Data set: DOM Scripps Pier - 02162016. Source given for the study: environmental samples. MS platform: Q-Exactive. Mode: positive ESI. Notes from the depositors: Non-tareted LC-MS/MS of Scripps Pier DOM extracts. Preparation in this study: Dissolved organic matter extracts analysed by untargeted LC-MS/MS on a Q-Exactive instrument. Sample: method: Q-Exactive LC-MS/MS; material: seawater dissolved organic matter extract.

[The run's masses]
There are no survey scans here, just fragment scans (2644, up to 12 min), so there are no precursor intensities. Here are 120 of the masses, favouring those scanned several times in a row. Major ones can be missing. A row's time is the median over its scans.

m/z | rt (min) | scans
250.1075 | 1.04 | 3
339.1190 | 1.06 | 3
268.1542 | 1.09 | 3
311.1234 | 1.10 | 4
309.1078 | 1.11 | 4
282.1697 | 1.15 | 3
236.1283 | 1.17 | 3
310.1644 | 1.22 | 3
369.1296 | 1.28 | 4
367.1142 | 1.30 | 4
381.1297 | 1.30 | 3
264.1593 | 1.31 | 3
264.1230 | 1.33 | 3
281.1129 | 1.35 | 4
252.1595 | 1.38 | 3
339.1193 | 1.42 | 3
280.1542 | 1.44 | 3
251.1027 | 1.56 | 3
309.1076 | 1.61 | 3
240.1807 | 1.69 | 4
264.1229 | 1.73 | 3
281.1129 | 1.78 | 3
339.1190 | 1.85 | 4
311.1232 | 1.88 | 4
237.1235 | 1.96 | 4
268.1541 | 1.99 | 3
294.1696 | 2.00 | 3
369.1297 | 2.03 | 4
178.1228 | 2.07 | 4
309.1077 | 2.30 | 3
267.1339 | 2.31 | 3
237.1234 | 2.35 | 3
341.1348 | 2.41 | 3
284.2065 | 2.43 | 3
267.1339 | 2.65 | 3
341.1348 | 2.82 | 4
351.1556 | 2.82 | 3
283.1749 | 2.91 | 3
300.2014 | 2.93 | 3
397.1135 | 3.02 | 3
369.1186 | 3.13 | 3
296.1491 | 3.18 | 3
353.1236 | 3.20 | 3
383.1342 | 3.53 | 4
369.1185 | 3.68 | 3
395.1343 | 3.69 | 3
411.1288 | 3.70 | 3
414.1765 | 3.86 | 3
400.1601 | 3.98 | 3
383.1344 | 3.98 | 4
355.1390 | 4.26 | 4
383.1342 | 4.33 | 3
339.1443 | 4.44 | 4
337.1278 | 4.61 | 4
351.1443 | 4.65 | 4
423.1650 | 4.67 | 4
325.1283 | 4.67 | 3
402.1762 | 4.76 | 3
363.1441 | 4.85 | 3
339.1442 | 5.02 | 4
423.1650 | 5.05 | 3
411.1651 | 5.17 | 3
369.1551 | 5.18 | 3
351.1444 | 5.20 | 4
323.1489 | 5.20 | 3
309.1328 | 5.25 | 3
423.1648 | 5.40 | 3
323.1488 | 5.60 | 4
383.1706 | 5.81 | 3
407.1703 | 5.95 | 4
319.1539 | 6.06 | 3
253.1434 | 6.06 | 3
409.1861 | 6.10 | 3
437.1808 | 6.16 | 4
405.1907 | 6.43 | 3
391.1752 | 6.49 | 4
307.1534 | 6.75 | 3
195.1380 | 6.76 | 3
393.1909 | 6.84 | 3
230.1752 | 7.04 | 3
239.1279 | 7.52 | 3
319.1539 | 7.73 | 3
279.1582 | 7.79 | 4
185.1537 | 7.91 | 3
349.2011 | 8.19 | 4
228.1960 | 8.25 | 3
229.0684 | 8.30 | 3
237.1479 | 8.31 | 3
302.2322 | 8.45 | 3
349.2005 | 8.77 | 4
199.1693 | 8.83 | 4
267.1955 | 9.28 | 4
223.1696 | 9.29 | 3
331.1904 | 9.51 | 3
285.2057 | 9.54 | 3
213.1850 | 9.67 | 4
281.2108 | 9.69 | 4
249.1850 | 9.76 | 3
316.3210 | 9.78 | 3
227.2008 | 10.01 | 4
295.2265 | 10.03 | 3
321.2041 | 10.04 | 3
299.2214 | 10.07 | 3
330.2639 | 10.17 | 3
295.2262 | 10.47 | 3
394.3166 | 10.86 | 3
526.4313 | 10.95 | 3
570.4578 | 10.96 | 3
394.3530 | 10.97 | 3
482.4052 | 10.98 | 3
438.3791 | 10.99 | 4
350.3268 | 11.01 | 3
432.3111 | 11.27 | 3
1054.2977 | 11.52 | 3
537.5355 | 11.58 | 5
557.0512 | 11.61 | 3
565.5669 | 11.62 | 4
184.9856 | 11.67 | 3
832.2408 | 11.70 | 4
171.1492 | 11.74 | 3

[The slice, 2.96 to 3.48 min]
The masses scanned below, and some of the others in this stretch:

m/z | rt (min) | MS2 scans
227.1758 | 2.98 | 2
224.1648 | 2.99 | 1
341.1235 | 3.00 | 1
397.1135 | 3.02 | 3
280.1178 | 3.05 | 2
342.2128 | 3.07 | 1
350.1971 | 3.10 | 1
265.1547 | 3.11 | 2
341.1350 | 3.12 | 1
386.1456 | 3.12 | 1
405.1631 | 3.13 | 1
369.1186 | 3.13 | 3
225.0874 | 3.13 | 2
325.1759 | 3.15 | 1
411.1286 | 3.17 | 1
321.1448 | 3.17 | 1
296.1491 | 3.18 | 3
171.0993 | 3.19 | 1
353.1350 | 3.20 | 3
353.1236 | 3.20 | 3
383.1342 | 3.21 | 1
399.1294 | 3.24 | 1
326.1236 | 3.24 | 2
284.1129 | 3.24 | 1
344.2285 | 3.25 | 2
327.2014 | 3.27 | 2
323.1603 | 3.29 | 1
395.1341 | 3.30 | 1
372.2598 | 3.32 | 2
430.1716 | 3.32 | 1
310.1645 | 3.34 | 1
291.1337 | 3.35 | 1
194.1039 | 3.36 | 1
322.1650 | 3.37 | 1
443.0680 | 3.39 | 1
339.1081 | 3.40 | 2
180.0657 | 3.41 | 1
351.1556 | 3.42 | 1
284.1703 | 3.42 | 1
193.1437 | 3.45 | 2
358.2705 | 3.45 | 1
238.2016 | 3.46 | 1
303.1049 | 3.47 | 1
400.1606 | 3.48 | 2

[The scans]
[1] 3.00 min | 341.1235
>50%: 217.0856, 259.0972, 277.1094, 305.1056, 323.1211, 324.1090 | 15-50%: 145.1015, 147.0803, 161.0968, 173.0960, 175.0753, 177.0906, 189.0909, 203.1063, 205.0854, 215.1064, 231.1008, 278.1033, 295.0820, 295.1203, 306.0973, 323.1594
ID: Ion C16H21O8+, likely [M+H]+ of C16H20O8; structure open.
Peak formulas, by exact mass:
  145.1015 C11H13+
  147.0803 C10H11O+
  161.0968 C11H13O+
  173.0960 C12H13O+
  175.0753 C11H11O2+
  177.0906 C11H13O2+
  189.0909 C12H13O2+
  203.1063 C13H15O2+
  205.0854 C12H13O3+
  215.1064 C14H15O2+
  217.0856 C13H13O3+
  259.0972 C15H15O4+
  295.0820 C14H15O7+ (C2H6O lost)

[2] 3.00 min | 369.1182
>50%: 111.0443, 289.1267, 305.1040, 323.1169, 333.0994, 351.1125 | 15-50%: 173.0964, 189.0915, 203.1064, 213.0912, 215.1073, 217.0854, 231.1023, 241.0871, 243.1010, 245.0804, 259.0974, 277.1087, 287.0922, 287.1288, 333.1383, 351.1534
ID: Ion formula probably C17H21O9+.
Peak formulas, by exact mass:
  111.0443 C6H7O2+
  173.0964 C12H13O+
  189.0915 C12H13O2+
  203.1064 C13H15O2+
  213.0912 C14H13O2+
  215.1073 C14H15O2+
  217.0854 C13H13O3+
  231.1023 C14H15O3+
  241.0871 C15H13O3+
  243.1010 C15H15O3+
  245.0804 C14H13O4+
  259.0974 C15H15O4+
  287.0922 C16H15O5+

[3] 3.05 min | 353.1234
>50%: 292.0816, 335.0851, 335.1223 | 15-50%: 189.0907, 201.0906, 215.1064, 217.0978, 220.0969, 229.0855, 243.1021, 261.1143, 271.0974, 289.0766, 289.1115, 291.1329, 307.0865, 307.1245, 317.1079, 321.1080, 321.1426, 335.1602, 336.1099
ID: No formula scored well. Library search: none.

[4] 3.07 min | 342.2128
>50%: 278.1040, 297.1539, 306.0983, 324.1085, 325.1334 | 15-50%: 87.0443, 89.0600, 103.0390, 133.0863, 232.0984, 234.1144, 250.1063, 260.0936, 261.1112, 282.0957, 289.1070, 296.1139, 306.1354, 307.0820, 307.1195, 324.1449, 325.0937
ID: The ion is C14H32NO8+. This scan alone may not settle the call. Some main peaks are unassigned, so the spectrum may be mixed.

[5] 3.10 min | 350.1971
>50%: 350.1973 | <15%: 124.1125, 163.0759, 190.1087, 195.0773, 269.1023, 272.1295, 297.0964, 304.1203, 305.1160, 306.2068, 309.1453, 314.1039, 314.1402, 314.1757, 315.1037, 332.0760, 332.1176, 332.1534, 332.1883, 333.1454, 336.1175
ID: Ion formula probably C19H28NO5+. This scan alone may not settle the call.

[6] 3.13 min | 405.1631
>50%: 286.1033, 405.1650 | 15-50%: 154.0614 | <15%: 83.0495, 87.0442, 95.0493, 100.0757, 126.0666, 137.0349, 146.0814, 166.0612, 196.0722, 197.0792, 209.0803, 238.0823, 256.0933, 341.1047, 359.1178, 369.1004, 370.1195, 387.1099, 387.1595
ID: By mass alone: 154.0614 C6H8N3O2+, 146.0814 C6H12NO3+, 126.0666 C5H8N3O+, 100.0757 C5H10NO+, 95.0493 C6H7O+, 87.0442 C4H7O2+, 83.0495 C5H7O+. Ranked ion formulas (unconfirmed): C16H21N8O5+, score 0.10. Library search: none.

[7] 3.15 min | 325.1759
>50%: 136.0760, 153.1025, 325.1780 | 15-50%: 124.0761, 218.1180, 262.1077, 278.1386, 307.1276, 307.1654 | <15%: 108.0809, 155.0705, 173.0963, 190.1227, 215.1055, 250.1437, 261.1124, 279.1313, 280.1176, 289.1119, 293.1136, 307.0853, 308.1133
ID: Ion formula probably C16H25N2O5+.
Peak formulas, by exact mass:
  108.0809 C7H10N+
  124.0761 C7H10NO+
  136.0760 C8H10NO+
  153.1025 C8H13N2O+
  155.0705 C8H11O3+
  173.0963 C12H13O+
  190.1227 C12H16NO+
  218.1180 C13H16NO2+
  250.1437 C14H20NO3+ (C2H5NO2 lost)
  261.1124 C15H17O4+
  262.1077 C14H16NO4+
  278.1386 C15H20NO4+ (CH5NO lost)
  280.1176 C14H18NO5+ (C2H7N lost)
  307.1654 C16H23N2O4+ (H2O lost)
  325.1780 C16H25N2O5+ precursor

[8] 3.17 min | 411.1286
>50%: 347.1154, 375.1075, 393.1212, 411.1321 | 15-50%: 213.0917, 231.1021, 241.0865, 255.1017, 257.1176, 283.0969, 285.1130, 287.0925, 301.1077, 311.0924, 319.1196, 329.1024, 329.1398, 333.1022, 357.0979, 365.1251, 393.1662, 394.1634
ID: Mass differences fit 2 H2O to 375.1075, 3 H2O to 357.0979. No formula scored well. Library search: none.

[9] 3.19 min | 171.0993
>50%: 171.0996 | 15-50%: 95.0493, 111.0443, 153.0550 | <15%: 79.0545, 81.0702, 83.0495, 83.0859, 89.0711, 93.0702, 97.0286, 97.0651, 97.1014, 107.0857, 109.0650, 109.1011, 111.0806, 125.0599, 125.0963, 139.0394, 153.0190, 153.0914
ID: By mass alone: 125.0599 C7H9O2+, 111.0443 C6H7O2+, 97.0651 C6H9O+, 97.0286 C5H5O2+, 95.0493 C6H7O+. No formula scored well. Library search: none.

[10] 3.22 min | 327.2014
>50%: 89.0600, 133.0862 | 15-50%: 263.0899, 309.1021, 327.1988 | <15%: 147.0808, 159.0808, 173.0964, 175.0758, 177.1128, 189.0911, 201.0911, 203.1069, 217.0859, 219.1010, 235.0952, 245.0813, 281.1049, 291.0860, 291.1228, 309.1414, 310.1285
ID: Tentatively heptaethylene glycol, OCCOCCOCCOCCOCCOCCOCCO or a related isomer (C14H30O8, [M+H]+).
Peak formulas, by exact mass:
  89.0600 C4H9O2+
  133.0862 C6H13O3+
  147.0808 C10H11O+
  159.0808 C11H11O+
  173.0964 C12H13O+
  175.0758 C11H11O2+
  177.1128 C8H17O4+
  327.1988 C14H31O8+ precursor
Chance of each structure for C14H30O8 [M+H]+:
  0.14 heptaethylene glycol, OCCOCCOCCOCCOCCOCCOCCO
  0.86 not listed

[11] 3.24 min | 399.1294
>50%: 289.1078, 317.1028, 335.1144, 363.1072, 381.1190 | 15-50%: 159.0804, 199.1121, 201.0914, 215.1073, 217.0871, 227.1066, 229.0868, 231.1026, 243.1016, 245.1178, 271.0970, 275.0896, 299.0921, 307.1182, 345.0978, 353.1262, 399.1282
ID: Reads as calcium adduct ion (CaC15H28O8Na+).

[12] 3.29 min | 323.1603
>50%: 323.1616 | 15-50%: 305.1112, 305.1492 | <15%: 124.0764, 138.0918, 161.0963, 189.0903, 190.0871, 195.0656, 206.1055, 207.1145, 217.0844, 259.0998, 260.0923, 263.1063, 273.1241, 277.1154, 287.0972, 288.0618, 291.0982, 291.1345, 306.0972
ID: Ion formula probably C16H23N2O5+.
Peak formulas, by exact mass:
  124.0764 C7H10NO+
  138.0918 C8H12NO+
  161.0963 C11H13O+
  189.0903 C12H13O2+
  190.0871 C11H12NO2+
  195.0656 C10H11O4+
  206.1055 C11H14N2O2+•
  260.0923 C14H14NO4+
  273.1241 C15H17N2O3+
  291.1345 C15H19N2O4+ (CH4O lost)
  305.1492 C16H21N2O4+ (H2O lost)
  323.1616 C16H23N2O5+ precursor

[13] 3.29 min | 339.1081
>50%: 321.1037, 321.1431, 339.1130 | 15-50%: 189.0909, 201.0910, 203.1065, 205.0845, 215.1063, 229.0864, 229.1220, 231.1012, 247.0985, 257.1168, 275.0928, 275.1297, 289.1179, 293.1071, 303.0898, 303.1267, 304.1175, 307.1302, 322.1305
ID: Ion formula probably C16H19O8+. Possibly formed in the source.

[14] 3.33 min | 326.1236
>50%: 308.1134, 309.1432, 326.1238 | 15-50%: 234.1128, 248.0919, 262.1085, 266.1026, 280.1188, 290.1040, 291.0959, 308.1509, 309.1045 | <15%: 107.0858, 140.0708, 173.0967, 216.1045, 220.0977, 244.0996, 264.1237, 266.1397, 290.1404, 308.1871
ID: Ion C15H20NO7+, likely [M+H]+ of C15H19NO7; structure open.
Peak formulas, by exact mass:
  107.0858 C8H11+
  140.0708 C7H10NO2+
  173.0967 C12H13O+
  220.0977 C12H14NO3+
  234.1128 C13H16NO3+ (C2H4O4 lost)
  248.0919 C13H14NO4+ (C2H6O3 lost)
  262.1085 C14H16NO4+ (CH2O2 + H2O lost)
  264.1237 C14H18NO4+ (CH2O3 lost)
  266.1026 C13H16NO5+ (C2H4O2 lost)
  280.1188 C14H18NO5+ (CH2O2 lost)
  308.1134 C15H18NO6+ (H2O lost)
  326.1238 C15H20NO7+ precursor

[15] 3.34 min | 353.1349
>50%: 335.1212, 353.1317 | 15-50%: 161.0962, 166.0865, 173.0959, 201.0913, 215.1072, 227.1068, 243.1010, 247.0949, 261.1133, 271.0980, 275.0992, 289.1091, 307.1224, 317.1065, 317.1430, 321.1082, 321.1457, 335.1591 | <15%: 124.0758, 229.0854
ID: Mass differences fit CH4O to 321.1082. By mass alone: 124.0758 C7H10NO+. No formula scored well. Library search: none.

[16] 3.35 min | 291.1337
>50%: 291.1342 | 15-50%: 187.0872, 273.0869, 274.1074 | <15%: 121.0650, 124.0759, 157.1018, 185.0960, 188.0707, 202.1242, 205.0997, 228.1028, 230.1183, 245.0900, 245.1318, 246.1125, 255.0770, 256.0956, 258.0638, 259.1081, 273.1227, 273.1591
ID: The ion is C15H19N2O4+.
Peak formulas, by exact mass:
  121.0650 C8H9O+
  124.0759 C7H10NO+
  157.1018 C12H13+
  185.0960 C13H13O+
  187.0872 C11H11N2O+
  188.0707 C11H10NO2+
  228.1028 C14H14NO2+ (CH5NO2 lost)
  230.1183 C14H16NO2+ (CH3NO2 lost)
  246.1125 C14H16NO3+ (CH3NO lost)
  259.1081 C14H15N2O3+ (CH4O lost)
  273.1227 C15H17N2O3+ (H2O lost)
  274.1074 C15H16NO4+ (NH3 lost)
  291.1342 C15H19N2O4+ precursor

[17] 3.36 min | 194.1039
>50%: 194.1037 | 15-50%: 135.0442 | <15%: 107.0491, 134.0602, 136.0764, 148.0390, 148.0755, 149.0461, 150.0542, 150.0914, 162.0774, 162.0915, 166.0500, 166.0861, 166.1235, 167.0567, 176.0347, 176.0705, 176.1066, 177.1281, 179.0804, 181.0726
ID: Likely siloxane background ion.

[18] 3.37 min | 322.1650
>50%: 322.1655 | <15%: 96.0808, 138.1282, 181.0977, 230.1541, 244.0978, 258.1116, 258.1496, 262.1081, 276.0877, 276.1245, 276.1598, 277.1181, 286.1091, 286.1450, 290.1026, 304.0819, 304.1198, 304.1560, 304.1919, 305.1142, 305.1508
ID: Ion C17H24NO5+, likely [M+H]+ of C17H23NO5; structure open.

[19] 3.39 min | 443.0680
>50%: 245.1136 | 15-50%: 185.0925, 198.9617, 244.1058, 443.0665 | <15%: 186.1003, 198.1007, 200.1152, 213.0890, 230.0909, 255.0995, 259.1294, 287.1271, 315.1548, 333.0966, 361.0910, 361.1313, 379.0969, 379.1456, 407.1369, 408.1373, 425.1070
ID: Ranked ion formulas (unconfirmed): C18H20ClN2O7S+, score 0.13. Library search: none.

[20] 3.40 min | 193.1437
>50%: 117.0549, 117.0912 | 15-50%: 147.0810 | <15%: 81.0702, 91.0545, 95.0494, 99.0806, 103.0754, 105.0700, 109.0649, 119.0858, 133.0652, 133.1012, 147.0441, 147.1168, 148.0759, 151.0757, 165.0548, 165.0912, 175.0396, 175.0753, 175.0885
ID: Ion C9H21O4+, likely [M+H]+ of C9H20O4; structure open.

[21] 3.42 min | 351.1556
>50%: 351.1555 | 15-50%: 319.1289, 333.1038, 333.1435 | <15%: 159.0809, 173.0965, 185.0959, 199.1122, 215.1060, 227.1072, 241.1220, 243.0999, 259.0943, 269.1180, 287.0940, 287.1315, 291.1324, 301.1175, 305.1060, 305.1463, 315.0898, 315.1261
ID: Ion formula probably C17H23N2O6+.
Peak formulas, by exact mass:
  159.0809 C11H11O+
  173.0965 C12H13O+
  185.0959 C13H13O+
  199.1122 C14H15O+
  215.1060 C14H15O2+
  227.1072 C15H15O2+
  241.1220 C16H17O2+
  319.1289 C16H19N2O5+ (CH4O lost)
  351.1555 C17H23N2O6+ precursor

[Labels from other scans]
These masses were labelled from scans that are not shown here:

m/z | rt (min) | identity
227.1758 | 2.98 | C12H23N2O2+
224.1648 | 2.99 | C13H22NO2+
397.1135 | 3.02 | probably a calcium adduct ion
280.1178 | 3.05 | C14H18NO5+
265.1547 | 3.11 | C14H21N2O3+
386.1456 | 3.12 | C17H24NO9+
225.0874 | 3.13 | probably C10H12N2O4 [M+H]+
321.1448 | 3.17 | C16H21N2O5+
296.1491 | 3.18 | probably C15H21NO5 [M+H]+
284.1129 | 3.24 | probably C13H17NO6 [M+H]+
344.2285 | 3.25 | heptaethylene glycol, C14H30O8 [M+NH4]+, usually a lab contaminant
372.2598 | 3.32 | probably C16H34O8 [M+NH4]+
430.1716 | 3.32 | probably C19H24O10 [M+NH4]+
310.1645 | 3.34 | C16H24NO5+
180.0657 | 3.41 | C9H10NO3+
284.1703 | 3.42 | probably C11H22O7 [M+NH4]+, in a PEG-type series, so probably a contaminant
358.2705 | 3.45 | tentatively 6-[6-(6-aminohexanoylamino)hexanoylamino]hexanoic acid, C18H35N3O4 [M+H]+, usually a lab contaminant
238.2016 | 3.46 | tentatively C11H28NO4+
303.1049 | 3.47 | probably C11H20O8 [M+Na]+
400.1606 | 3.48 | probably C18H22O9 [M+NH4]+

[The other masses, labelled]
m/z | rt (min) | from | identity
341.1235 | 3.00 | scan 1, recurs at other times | probably C16H20O8 [M+H]+ (perhaps background, or a peak's tail)
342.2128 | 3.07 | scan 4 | probably C14H32NO8+ (the spectrum may be mixed)
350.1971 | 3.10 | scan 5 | tentatively C19H28NO5+
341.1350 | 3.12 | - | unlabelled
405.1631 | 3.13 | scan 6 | unlabelled
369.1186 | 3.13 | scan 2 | tentatively C17H21O9+
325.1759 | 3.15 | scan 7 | tentatively C16H25N2O5+
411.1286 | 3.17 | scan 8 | unlabelled
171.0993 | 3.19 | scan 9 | unlabelled
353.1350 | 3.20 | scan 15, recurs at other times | unlabelled (perhaps background, or a peak's tail)
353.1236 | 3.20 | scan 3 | unlabelled
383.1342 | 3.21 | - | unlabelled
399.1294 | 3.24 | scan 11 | probably a calcium adduct ion
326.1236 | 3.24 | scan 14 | probably C15H19NO7 [M+H]+
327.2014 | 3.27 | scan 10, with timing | probably [M+H]+ of the molecule that gives 344.2285 (heptaethylene glycol), usually a lab contaminant
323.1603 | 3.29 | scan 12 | tentatively C16H23N2O5+
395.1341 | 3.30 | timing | probably [M+H-H2O]+ of the molecule that gives 430.1716 (C19H24O10)
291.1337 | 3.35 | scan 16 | C15H19N2O4+
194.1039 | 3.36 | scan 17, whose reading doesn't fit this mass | unlabelled
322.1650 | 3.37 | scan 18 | probably C17H23NO5 [M+H]+
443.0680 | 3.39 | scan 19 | unlabelled
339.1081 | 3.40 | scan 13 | tentatively C16H19O8+
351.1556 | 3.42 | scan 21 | tentatively C17H23N2O6+
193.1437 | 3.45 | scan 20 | probably C9H20O4 [M+H]+

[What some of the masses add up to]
- At 3.25 min, 2 masses probably come from one molecule, heptaethylene glycol (C14H30O8), usually a lab contaminant: 344.2285 [M+NH4]+ and 327.2014 [M+H]+.
- At 3.32 min, 2 masses probably come from one molecule, C19H24O10: 430.1716 [M+NH4]+ and 395.1341 [M+H-H2O]+.